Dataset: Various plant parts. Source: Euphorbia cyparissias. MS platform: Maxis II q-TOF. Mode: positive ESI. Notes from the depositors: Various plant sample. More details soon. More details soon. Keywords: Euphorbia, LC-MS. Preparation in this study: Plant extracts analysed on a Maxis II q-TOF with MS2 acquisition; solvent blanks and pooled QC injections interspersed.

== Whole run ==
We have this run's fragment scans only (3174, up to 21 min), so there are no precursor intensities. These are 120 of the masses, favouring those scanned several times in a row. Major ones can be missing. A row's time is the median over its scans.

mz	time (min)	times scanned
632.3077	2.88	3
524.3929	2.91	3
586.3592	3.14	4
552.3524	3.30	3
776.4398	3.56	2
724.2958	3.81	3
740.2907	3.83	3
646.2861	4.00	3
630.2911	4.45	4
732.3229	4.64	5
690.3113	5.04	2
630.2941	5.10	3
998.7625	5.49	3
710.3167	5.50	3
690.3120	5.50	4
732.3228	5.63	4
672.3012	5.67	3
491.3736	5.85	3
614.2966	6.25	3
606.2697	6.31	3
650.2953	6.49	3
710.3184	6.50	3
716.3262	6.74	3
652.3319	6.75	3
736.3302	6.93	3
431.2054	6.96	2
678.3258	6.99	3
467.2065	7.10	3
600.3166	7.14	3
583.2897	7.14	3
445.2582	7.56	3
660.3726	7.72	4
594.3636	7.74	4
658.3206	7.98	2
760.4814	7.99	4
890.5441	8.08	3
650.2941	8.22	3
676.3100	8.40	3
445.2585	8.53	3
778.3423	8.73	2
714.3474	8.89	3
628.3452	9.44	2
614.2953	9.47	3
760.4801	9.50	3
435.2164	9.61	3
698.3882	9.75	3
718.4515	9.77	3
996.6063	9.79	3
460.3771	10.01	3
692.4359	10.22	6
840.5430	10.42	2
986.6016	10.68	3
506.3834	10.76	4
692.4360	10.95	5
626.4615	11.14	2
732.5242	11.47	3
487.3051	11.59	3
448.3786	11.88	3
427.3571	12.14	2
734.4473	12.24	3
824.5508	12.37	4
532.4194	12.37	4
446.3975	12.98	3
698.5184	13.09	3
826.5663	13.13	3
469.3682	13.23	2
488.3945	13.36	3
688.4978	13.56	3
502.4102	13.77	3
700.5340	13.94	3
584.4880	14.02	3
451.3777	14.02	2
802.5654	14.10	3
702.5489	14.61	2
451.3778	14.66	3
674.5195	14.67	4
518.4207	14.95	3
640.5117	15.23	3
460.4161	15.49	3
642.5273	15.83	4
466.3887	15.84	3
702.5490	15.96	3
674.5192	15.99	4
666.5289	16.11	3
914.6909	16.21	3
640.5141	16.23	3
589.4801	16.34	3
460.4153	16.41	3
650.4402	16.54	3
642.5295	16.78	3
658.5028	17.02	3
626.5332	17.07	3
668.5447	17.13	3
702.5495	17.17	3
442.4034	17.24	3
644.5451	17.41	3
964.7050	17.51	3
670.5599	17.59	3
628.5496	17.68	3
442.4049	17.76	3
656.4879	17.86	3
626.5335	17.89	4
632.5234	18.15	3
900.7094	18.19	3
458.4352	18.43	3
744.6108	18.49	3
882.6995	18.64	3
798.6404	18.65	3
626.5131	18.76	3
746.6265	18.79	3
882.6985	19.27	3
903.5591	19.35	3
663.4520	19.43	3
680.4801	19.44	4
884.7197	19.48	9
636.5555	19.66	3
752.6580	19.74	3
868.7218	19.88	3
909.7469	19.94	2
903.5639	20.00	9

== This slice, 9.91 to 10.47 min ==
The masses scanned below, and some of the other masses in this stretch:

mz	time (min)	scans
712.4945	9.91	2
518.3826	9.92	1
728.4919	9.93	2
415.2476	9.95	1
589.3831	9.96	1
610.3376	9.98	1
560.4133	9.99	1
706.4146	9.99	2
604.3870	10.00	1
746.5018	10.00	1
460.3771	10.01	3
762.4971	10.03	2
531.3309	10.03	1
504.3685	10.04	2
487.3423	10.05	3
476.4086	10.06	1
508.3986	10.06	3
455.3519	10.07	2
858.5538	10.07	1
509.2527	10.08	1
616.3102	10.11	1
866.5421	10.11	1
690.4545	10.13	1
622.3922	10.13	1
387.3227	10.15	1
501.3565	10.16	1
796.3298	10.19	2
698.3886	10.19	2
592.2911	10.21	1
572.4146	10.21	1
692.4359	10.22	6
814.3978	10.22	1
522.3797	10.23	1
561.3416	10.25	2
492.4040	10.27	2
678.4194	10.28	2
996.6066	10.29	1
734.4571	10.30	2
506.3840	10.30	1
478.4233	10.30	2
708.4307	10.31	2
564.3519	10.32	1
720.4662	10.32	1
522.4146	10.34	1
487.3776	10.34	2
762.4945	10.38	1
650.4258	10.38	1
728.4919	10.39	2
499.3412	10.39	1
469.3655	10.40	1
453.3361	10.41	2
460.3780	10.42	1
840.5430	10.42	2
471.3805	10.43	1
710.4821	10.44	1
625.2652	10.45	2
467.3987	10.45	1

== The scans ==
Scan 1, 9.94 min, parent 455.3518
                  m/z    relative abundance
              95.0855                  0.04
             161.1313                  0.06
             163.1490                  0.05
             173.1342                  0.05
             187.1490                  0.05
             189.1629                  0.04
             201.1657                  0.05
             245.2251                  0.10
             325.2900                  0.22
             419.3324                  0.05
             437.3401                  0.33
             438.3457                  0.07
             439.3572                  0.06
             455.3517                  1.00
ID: Ion formula C30H47O3+; adduct and structure open. Estimated probability 0.99.
Annotated peaks: 95.0855 C7H11+ | 161.1313 C12H17+ | 163.1490 C12H19+ | 187.1490 C14H19+ | 189.1629 C14H21+ | 201.1657 C15H21+ | 245.2251 C18H29+ | 325.2900 C24H37+ | 419.3324 C30H43O+ (loss of 2 H2O) | 437.3401 C30H45O2+ (loss of H2O) | 455.3517 C30H47O3+ (precursor)

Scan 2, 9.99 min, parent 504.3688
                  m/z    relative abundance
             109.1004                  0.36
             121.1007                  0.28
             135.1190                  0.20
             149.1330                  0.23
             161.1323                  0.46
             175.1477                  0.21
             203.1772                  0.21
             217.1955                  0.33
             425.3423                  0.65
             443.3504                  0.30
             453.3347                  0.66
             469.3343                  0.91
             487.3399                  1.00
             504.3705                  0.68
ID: Likely formula C30H46O5 ([M+NH4]+, ion C30H50NO5+). Estimated probability 0.93.
Annotated peaks: 109.1004 C8H13+ | 149.1330 C11H17+ | 161.1323 C12H17+ | 175.1477 C13H19+ | 203.1772 C15H23+ | 217.1955 C16H25+ | 425.3423 C29H45O2+ (loss of CH5NO3) | 443.3504 C29H47O3+ (loss of CH3NO2) | 469.3343 C30H45O4+ (loss of H2O + NH3) | 487.3399 C30H47O5+ (loss of NH3) | 504.3705 C30H50NO5+ (precursor)

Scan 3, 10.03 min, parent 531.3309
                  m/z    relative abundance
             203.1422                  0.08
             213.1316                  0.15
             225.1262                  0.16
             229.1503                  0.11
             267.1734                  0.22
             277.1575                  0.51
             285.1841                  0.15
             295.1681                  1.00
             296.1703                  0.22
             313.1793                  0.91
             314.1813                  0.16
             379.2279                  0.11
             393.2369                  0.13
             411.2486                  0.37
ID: Ion formula C31H47O7+; adduct and structure open. Estimated probability 0.97. Likely class: Prenol lipids.
Annotated peaks: 203.1422 C14H19O+ | 225.1262 C16H17O+ | 267.1734 C19H23O+ | 277.1575 C20H21O+ | 285.1841 C19H25O2+ | 295.1681 C20H23O2+ | 313.1793 C20H25O3+ | 411.2486 C26H35O4+

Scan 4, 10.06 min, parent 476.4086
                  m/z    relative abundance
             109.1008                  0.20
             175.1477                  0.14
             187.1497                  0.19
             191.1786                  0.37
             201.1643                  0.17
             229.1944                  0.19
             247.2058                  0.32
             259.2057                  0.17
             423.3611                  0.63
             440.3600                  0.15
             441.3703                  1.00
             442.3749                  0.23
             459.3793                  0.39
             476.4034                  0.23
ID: Ion formula C30H54NO3+; adduct and structure open. Estimated probability 1.00.
Annotated peaks: 109.1008 C8H13+ | 175.1477 C13H19+ | 187.1497 C14H19+ | 191.1786 C14H23+ | 201.1643 C15H21+ | 229.1944 C17H25+ | 247.2058 C17H27O+ | 259.2057 C18H27O+ | 423.3611 C30H47O+ (loss of 2 H2O + NH3) | 441.3703 C30H49O2+ (loss of H2O + NH3) | 459.3793 C30H51O3+ (loss of NH3) | 476.4034 C30H54NO3+ (precursor)

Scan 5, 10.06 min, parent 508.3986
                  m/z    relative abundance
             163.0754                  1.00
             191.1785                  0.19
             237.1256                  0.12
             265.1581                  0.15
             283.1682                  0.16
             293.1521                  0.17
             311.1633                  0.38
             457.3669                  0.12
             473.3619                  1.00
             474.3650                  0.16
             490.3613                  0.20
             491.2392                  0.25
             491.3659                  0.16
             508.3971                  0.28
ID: Tentative composition C30H54NO5+. Estimated probability 0.59.
Annotated peaks: 163.0754 C10H11O2+ | 191.1785 C14H23+ | 237.1256 C17H17O+ | 265.1581 C19H21O+ | 473.3619 C30H49O4+ (loss of H2O + NH3) | 508.3971 C30H54NO5+ (precursor)

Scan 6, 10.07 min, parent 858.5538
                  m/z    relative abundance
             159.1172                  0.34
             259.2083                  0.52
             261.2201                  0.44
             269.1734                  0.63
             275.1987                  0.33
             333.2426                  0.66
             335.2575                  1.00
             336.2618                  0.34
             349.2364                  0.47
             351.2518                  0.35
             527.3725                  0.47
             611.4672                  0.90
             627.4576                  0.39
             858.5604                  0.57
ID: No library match. Formula: undetermined.

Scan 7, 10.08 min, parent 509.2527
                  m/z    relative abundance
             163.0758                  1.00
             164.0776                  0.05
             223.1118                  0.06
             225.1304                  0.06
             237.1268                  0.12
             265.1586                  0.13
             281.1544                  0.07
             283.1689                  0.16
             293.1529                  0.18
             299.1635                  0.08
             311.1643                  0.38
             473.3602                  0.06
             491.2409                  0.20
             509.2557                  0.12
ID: Tentative composition C30H37O7+. Estimated probability 0.57.
Ranked candidates for C30H38O8 [M+H-H2O]+: C=C1C(=O)C23C(OC(=O)CCc4ccc(OC)cc4)C1CCC2C12COC3(O)C(O)C1C(C)(C)CCC2O, p=18% | other, p=82%
Annotated peaks: 163.0758 C10H11O2+ | 223.1118 C16H15O+ | 225.1304 C9H21O6+ | 237.1268 C17H17O+ | 265.1586 C19H21O+ | 281.1544 C19H21O2+ | 283.1689 C19H23O2+ | 293.1529 C20H21O2+ | 299.1635 C19H23O3+ | 311.1643 C20H23O3+ | 491.2409 C30H35O6+ (loss of H2O) | 509.2557 C30H37O7+ (precursor)

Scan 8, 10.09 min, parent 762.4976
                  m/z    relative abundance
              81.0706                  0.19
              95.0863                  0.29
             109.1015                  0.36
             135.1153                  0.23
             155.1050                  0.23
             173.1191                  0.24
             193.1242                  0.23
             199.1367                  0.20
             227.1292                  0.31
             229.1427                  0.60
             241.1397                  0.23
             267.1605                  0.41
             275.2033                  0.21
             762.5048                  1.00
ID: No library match. Formula: undetermined. By mass alone: 109.1015 C8H13+, 95.0863 C7H11+, 81.0706 C6H9+.

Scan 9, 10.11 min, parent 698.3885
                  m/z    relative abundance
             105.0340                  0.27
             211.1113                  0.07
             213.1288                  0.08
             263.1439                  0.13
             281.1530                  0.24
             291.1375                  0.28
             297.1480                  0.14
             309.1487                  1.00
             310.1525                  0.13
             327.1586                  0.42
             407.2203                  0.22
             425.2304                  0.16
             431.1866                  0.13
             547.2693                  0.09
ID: [M+NH4]+ of C39H52O10; a weak lead is CC1=CC23C(=O)C(C=C(CO)C(O)C2(O)C1OC(=O)C(C)C(C)C)C1C(C)(COC(=O)c2ccccc2)C1(OC(=O)C(C)C(C)C)CC3C or something close to it. Estimated probability 0.50. Likely class: Prenol lipids.
Annotated peaks: 105.0340 C7H5O+ | 211.1113 C15H15O+ | 213.1288 C15H17O+ | 263.1439 C19H19O+ | 281.1530 C19H21O2+ | 291.1375 C20H19O2+ | 297.1480 C19H21O3+ | 309.1487 C20H21O3+ | 327.1586 C20H23O4+ | 407.2203 C26H31O4+ | 425.2304 C26H33O5+ | 431.1866 C20H31O10+

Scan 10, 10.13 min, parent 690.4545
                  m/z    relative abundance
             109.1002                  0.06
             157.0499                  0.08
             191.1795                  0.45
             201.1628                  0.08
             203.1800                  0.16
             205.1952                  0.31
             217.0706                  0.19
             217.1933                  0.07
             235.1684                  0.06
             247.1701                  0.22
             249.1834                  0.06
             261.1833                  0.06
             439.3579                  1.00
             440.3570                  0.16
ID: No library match. Candidate ion formulas, none certain: C37H65NNaO9+, score 0.11.

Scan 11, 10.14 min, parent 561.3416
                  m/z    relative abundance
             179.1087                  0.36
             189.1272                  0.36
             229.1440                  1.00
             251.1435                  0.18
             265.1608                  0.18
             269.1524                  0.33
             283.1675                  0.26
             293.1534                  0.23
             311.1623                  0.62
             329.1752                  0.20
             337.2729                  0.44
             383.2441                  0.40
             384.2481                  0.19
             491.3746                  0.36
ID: Tentative composition C32H49O8+. Estimated probability 0.59.
Annotated peaks: 189.1272 C13H17O+ | 229.1440 C12H21O4+ | 251.1435 C18H19O+ | 265.1608 C19H21O+ | 269.1524 C18H21O2+ | 283.1675 C19H23O2+ | 293.1534 C20H21O2+ | 311.1623 C20H23O3+ | 329.1752 C20H25O4+ | 337.2729 C21H37O3+ | 383.2441 C21H35O6+

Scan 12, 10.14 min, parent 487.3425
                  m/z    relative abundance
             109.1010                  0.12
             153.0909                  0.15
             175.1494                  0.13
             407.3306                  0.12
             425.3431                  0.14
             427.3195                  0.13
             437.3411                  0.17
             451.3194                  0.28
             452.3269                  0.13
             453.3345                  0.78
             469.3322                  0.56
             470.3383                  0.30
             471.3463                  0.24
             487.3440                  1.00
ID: Ion formula C30H47O5+; adduct and structure open. Estimated probability 0.91.
Annotated peaks: 109.1010 C8H13+ | 153.0909 C9H13O2+ | 175.1494 C13H19+ | 407.3306 C29H43O+ (loss of CH4O4) | 425.3431 C29H45O2+ (loss of CH2O3) | 427.3195 C28H43O3+ (loss of C2H4O2) | 451.3194 C30H43O3+ (loss of 2 H2O) | 469.3322 C30H45O4+ (loss of H2O) | 487.3440 C30H47O5+ (precursor)

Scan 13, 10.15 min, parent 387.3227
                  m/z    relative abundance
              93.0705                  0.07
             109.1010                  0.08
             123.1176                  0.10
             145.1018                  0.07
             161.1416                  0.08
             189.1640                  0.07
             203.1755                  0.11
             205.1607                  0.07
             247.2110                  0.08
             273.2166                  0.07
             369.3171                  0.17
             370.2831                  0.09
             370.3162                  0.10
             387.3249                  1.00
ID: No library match. Formula: undetermined. By mass alone: 123.1176 C9H15+, 93.0705 C7H9+.

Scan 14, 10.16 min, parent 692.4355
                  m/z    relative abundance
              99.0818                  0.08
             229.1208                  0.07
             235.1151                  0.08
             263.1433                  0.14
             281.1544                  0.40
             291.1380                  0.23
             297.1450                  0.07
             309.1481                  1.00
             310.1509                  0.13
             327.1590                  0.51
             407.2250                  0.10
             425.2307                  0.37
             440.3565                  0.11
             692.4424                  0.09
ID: Likely formula C38H58O10 ([M+NH4]+, ion C38H62NO10+). Estimated probability 0.95. Likely class: Prenol lipids.
Annotated peaks: 99.0818 C6H11O+ | 229.1208 C15H17O2+ | 235.1151 C10H19O6+ | 263.1433 C19H19O+ | 281.1544 C19H21O2+ | 291.1380 C20H19O2+ | 297.1450 C19H21O3+ | 309.1481 C20H21O3+ | 327.1590 C20H23O4+ | 407.2250 C19H35O9+ | 440.3565 C29H46NO2+ | 692.4424 C38H62NO10+ (precursor)

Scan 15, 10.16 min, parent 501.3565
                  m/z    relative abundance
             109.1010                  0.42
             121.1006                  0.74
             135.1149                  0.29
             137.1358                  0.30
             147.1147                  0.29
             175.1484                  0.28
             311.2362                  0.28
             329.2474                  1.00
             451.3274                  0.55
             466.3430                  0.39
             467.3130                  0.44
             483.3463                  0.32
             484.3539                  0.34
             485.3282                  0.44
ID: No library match. Formula: undetermined. Losses from the precursor: H2O to 483.3463.

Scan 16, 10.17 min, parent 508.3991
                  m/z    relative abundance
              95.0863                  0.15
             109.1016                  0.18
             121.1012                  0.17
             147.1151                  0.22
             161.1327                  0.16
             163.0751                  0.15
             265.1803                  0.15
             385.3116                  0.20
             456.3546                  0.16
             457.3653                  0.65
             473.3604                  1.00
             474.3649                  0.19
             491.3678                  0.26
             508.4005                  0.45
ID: Likely formula C30H50O5 ([M+NH4]+, ion C30H54NO5+). Estimated probability 0.94.
Annotated peaks: 95.0863 C7H11+ | 109.1016 C8H13+ | 147.1151 C11H15+ | 161.1327 C12H17+ | 163.0751 C10H11O2+ | 265.1803 C16H25O3+ | 473.3604 C30H49O4+ (loss of H2O + NH3) | 491.3678 C30H51O5+ (loss of NH3) | 508.4005 C30H54NO5+ (precursor)

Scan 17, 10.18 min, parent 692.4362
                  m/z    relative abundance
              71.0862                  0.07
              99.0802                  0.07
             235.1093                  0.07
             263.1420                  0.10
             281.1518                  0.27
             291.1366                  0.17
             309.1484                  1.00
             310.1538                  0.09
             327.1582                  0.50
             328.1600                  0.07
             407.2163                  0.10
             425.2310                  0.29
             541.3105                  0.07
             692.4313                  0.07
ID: Likely formula C38H58O10 ([M+NH4]+, ion C38H62NO10+). Estimated probability 0.96. Likely class: Prenol lipids.
Annotated peaks: 71.0862 C5H11+ | 99.0802 C6H11O+ | 235.1093 C17H15O+ | 263.1420 C19H19O+ | 281.1518 C19H21O2+ | 291.1366 C20H19O2+ | 309.1484 C20H21O3+ | 327.1582 C20H23O4+ | 692.4313 C38H62NO10+ (precursor)

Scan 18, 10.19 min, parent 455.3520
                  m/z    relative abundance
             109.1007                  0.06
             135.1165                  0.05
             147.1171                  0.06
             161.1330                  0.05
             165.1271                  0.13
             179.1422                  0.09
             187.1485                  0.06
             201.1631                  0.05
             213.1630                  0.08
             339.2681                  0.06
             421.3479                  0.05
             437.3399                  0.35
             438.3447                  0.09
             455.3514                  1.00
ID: Ion formula C30H47O3+; adduct and structure open. Estimated probability 1.00.
Annotated peaks: 109.1007 C8H13+ | 135.1165 C10H15+ | 147.1171 C11H15+ | 161.1330 C12H17+ | 165.1271 C11H17O+ | 179.1422 C12H19O+ | 187.1485 C14H19+ | 201.1631 C15H21+ | 213.1630 C16H21+ | 339.2681 C24H35O+ | 437.3399 C30H45O2+ (loss of H2O) | 455.3514 C30H47O3+ (precursor)

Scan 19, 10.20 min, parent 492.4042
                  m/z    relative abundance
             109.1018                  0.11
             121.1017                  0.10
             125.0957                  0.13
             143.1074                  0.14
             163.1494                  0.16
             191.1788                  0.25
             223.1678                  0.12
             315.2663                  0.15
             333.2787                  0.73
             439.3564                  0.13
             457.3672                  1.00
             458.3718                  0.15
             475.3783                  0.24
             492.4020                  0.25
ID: Ion formula C30H54NO4+; adduct and structure open. Estimated probability 0.99.
Annotated peaks: 109.1018 C8H13+ | 125.0957 C8H13O+ | 143.1074 C8H15O2+ | 163.1494 C12H19+ | 191.1788 C14H23+ | 223.1678 C14H23O2+ | 315.2663 C22H35O+ | 333.2787 C22H37O2+ | 439.3564 C30H47O2+ (loss of 2 H2O + NH3) | 457.3672 C30H49O3+ (loss of H2O + NH3) | 475.3783 C30H51O4+ (loss of NH3) | 492.4020 C30H54NO4+ (precursor)

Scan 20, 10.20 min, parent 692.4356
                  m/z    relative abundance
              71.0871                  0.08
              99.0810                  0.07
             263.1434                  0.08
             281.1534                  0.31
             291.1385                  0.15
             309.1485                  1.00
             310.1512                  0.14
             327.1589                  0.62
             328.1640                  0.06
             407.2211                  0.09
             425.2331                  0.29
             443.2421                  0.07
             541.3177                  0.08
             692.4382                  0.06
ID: Likely formula C38H58O10 ([M+NH4]+, ion C38H62NO10+). Estimated probability 0.98. Likely class: Prenol lipids.
Annotated peaks: 71.0871 C5H11+ | 99.0810 C6H11O+ | 263.1434 C19H19O+ | 281.1534 C19H21O2+ | 291.1385 C20H19O2+ | 309.1485 C20H21O3+ | 327.1589 C20H23O4+ | 425.2331 C19H37O10+ | 443.2421 C26H35O6+ | 692.4382 C38H62NO10+ (precursor)

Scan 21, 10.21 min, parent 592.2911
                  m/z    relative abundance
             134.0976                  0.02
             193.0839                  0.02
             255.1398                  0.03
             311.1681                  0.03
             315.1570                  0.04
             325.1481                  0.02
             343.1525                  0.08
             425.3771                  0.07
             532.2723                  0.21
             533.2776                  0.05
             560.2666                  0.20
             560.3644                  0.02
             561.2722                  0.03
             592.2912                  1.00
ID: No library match. Formula: undetermined. Losses from the precursor: CH4O to 560.2666, C2H4O2 to 532.2723.

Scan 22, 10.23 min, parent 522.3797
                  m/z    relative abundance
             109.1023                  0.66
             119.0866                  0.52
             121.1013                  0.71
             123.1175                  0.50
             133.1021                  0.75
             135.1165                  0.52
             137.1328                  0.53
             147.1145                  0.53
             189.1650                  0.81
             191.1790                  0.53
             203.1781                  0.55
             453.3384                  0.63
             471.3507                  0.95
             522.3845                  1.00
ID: Tentative composition C30H52NO6+. Estimated probability 0.66.
Annotated peaks: 109.1023 C8H13+ | 119.0866 C9H11+ | 123.1175 C9H15+ | 135.1165 C10H15+ | 137.1328 C10H17+ | 189.1650 C14H21+ | 191.1790 C14H23+ | 203.1781 C15H23+

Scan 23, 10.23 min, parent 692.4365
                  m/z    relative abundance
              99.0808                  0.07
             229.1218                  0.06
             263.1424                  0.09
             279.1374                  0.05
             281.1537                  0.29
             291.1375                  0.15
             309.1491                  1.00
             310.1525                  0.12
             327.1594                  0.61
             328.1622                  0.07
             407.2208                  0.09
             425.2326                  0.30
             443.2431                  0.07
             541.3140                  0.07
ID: Likely formula C38H58O10 ([M+NH4]+, ion C38H62NO10+). Estimated probability 0.98.
Annotated peaks: 99.0808 C6H11O+ | 229.1218 C15H17O2+ | 263.1424 C19H19O+ | 279.1374 C19H19O2+ | 281.1537 C19H21O2+ | 291.1375 C20H19O2+ | 309.1491 C20H21O3+ | 327.1594 C20H23O4+ | 425.2326 C19H37O10+ | 443.2431 C26H35O6+

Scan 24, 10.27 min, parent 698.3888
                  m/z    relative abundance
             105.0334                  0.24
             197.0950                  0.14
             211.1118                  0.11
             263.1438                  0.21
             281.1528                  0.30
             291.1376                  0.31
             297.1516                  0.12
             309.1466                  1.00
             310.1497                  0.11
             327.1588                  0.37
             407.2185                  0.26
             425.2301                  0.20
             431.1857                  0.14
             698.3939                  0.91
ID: Likely formula C39H52O10 ([M+NH4]+, ion C39H56NO10+). Estimated probability 0.97. Likely class: Prenol lipids.
Annotated peaks: 105.0334 C7H5O+ | 197.0950 C14H13O+ | 211.1118 C15H15O+ | 263.1438 C19H19O+ | 281.1528 C19H21O2+ | 291.1376 C20H19O2+ | 297.1516 C12H25O8+ | 309.1466 C20H21O3+ | 327.1588 C20H23O4+ | 407.2185 C26H31O4+ | 425.2301 C26H33O5+ | 431.1857 C20H31O10+ | 698.3939 C39H56NO10+ (precursor)

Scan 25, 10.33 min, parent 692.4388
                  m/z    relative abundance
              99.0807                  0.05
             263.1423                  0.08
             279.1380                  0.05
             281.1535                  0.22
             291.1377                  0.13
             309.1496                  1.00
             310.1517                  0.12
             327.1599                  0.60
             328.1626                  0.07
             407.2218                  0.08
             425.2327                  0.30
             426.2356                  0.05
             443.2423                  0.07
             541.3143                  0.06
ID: Likely formula C38H58O10 ([M+NH4]+, ion C38H62NO10+). Estimated probability 0.98. Likely class: Prenol lipids.
Annotated peaks: 99.0807 C6H11O+ | 263.1423 C19H19O+ | 279.1380 C19H19O2+ | 281.1535 C19H21O2+ | 291.1377 C20H19O2+ | 309.1496 C20H21O3+ | 327.1599 C20H23O4+ | 425.2327 C19H37O10+ | 443.2423 C26H35O6+

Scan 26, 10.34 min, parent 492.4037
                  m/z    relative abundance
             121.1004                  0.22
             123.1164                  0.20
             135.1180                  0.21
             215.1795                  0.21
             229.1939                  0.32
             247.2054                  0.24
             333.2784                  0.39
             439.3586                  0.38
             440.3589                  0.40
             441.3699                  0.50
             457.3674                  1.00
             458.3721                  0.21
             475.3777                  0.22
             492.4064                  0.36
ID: Likely formula C30H50O4 ([M+NH4]+, ion C30H54NO4+). Estimated probability 0.80.
Annotated peaks: 123.1164 C9H15+ | 135.1180 C10H15+ | 215.1795 C16H23+ | 229.1939 C17H25+ | 247.2054 C17H27O+ | 333.2784 C22H37O2+ | 439.3586 C30H47O2+ (loss of 2 H2O + NH3) | 457.3674 C30H49O3+ (loss of H2O + NH3) | 475.3777 C30H51O4+ (loss of NH3) | 492.4064 C30H54NO4+ (precursor)

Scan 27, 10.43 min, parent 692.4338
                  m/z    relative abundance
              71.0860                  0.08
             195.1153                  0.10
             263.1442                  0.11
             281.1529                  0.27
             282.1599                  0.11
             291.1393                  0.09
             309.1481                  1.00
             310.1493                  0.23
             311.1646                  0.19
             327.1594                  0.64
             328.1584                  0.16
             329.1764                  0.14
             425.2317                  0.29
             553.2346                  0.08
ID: Likely formula C38H58O10 ([M+NH4]+, ion C38H62NO10+). Estimated probability 0.93. Likely class: Prenol lipids.
Annotated peaks: 71.0860 C5H11+ | 195.1153 C15H15+ | 263.1442 C19H19O+ | 281.1529 C19H21O2+ | 291.1393 C20H19O2+ | 309.1481 C20H21O3+ | 311.1646 C20H23O3+ | 327.1594 C20H23O4+ | 328.1584 C12H26NO9+

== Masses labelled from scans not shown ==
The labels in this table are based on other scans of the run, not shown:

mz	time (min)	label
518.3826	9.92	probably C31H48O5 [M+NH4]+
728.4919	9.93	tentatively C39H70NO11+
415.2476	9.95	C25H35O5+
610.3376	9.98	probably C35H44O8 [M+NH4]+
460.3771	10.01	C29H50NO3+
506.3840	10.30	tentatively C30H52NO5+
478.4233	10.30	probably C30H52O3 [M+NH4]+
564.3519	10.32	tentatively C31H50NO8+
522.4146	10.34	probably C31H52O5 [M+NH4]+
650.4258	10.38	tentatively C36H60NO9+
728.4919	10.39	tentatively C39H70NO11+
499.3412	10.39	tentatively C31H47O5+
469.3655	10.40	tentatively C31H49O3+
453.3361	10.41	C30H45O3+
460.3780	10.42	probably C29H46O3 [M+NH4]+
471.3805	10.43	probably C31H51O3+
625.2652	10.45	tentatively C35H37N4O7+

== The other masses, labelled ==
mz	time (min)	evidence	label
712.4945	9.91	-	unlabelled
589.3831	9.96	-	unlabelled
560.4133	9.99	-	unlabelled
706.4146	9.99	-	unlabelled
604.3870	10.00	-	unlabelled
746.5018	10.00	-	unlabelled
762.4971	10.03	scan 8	unlabelled
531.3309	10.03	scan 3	C31H47O7+
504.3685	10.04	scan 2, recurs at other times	probably C30H46O5 [M+NH4]+ (perhaps background, or a peak's tail)
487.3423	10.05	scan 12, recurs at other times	C30H47O5+ (perhaps background, or a peak's tail)
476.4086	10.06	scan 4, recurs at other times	C30H54NO3+ (perhaps background, or a peak's tail)
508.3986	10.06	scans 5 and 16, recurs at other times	probably C30H50O5 [M+NH4]+ (perhaps background, or a peak's tail)
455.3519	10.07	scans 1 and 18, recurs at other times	C30H47O3+ (perhaps background, or a peak's tail)
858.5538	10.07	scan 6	unlabelled
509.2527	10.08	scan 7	tentatively C30H37O7+
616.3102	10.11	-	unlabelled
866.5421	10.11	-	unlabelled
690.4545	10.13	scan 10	unlabelled
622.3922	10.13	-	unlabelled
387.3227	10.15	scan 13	unlabelled
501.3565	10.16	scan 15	unlabelled
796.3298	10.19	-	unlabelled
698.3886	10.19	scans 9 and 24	tentatively CC1=CC23C(=O)C(C=C(CO)C(O)C2(O)C1OC(=O)C(C)C(C)C)C1C(C)(COC(=O)c2ccccc2)C1(OC(=O)C(C)C(C)C)CC3C or an isomer, C39H52O10 [M+NH4]+
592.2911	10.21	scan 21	unlabelled
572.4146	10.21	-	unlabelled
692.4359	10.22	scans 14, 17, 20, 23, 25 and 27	probably C38H58O10 [M+NH4]+
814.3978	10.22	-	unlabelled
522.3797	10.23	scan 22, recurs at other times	tentatively C30H52NO6+ (perhaps background, or a peak's tail)
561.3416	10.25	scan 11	tentatively C32H49O8+
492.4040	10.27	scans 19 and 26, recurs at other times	probably C30H50O4 [M+NH4]+ (perhaps background, or a peak's tail)
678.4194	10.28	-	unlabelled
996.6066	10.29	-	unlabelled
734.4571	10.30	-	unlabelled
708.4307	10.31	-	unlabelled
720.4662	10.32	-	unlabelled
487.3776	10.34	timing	probably [M+H-H2O]+ of the molecule that gives 522.4146 (C31H52O5)
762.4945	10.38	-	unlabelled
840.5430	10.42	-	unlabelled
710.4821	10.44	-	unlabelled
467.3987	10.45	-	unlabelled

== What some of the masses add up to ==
- At 10.34 min, 2 masses probably come from one molecule, C31H52O5: 522.4146 [M+NH4]+ and 487.3776 [M+H-H2O]+.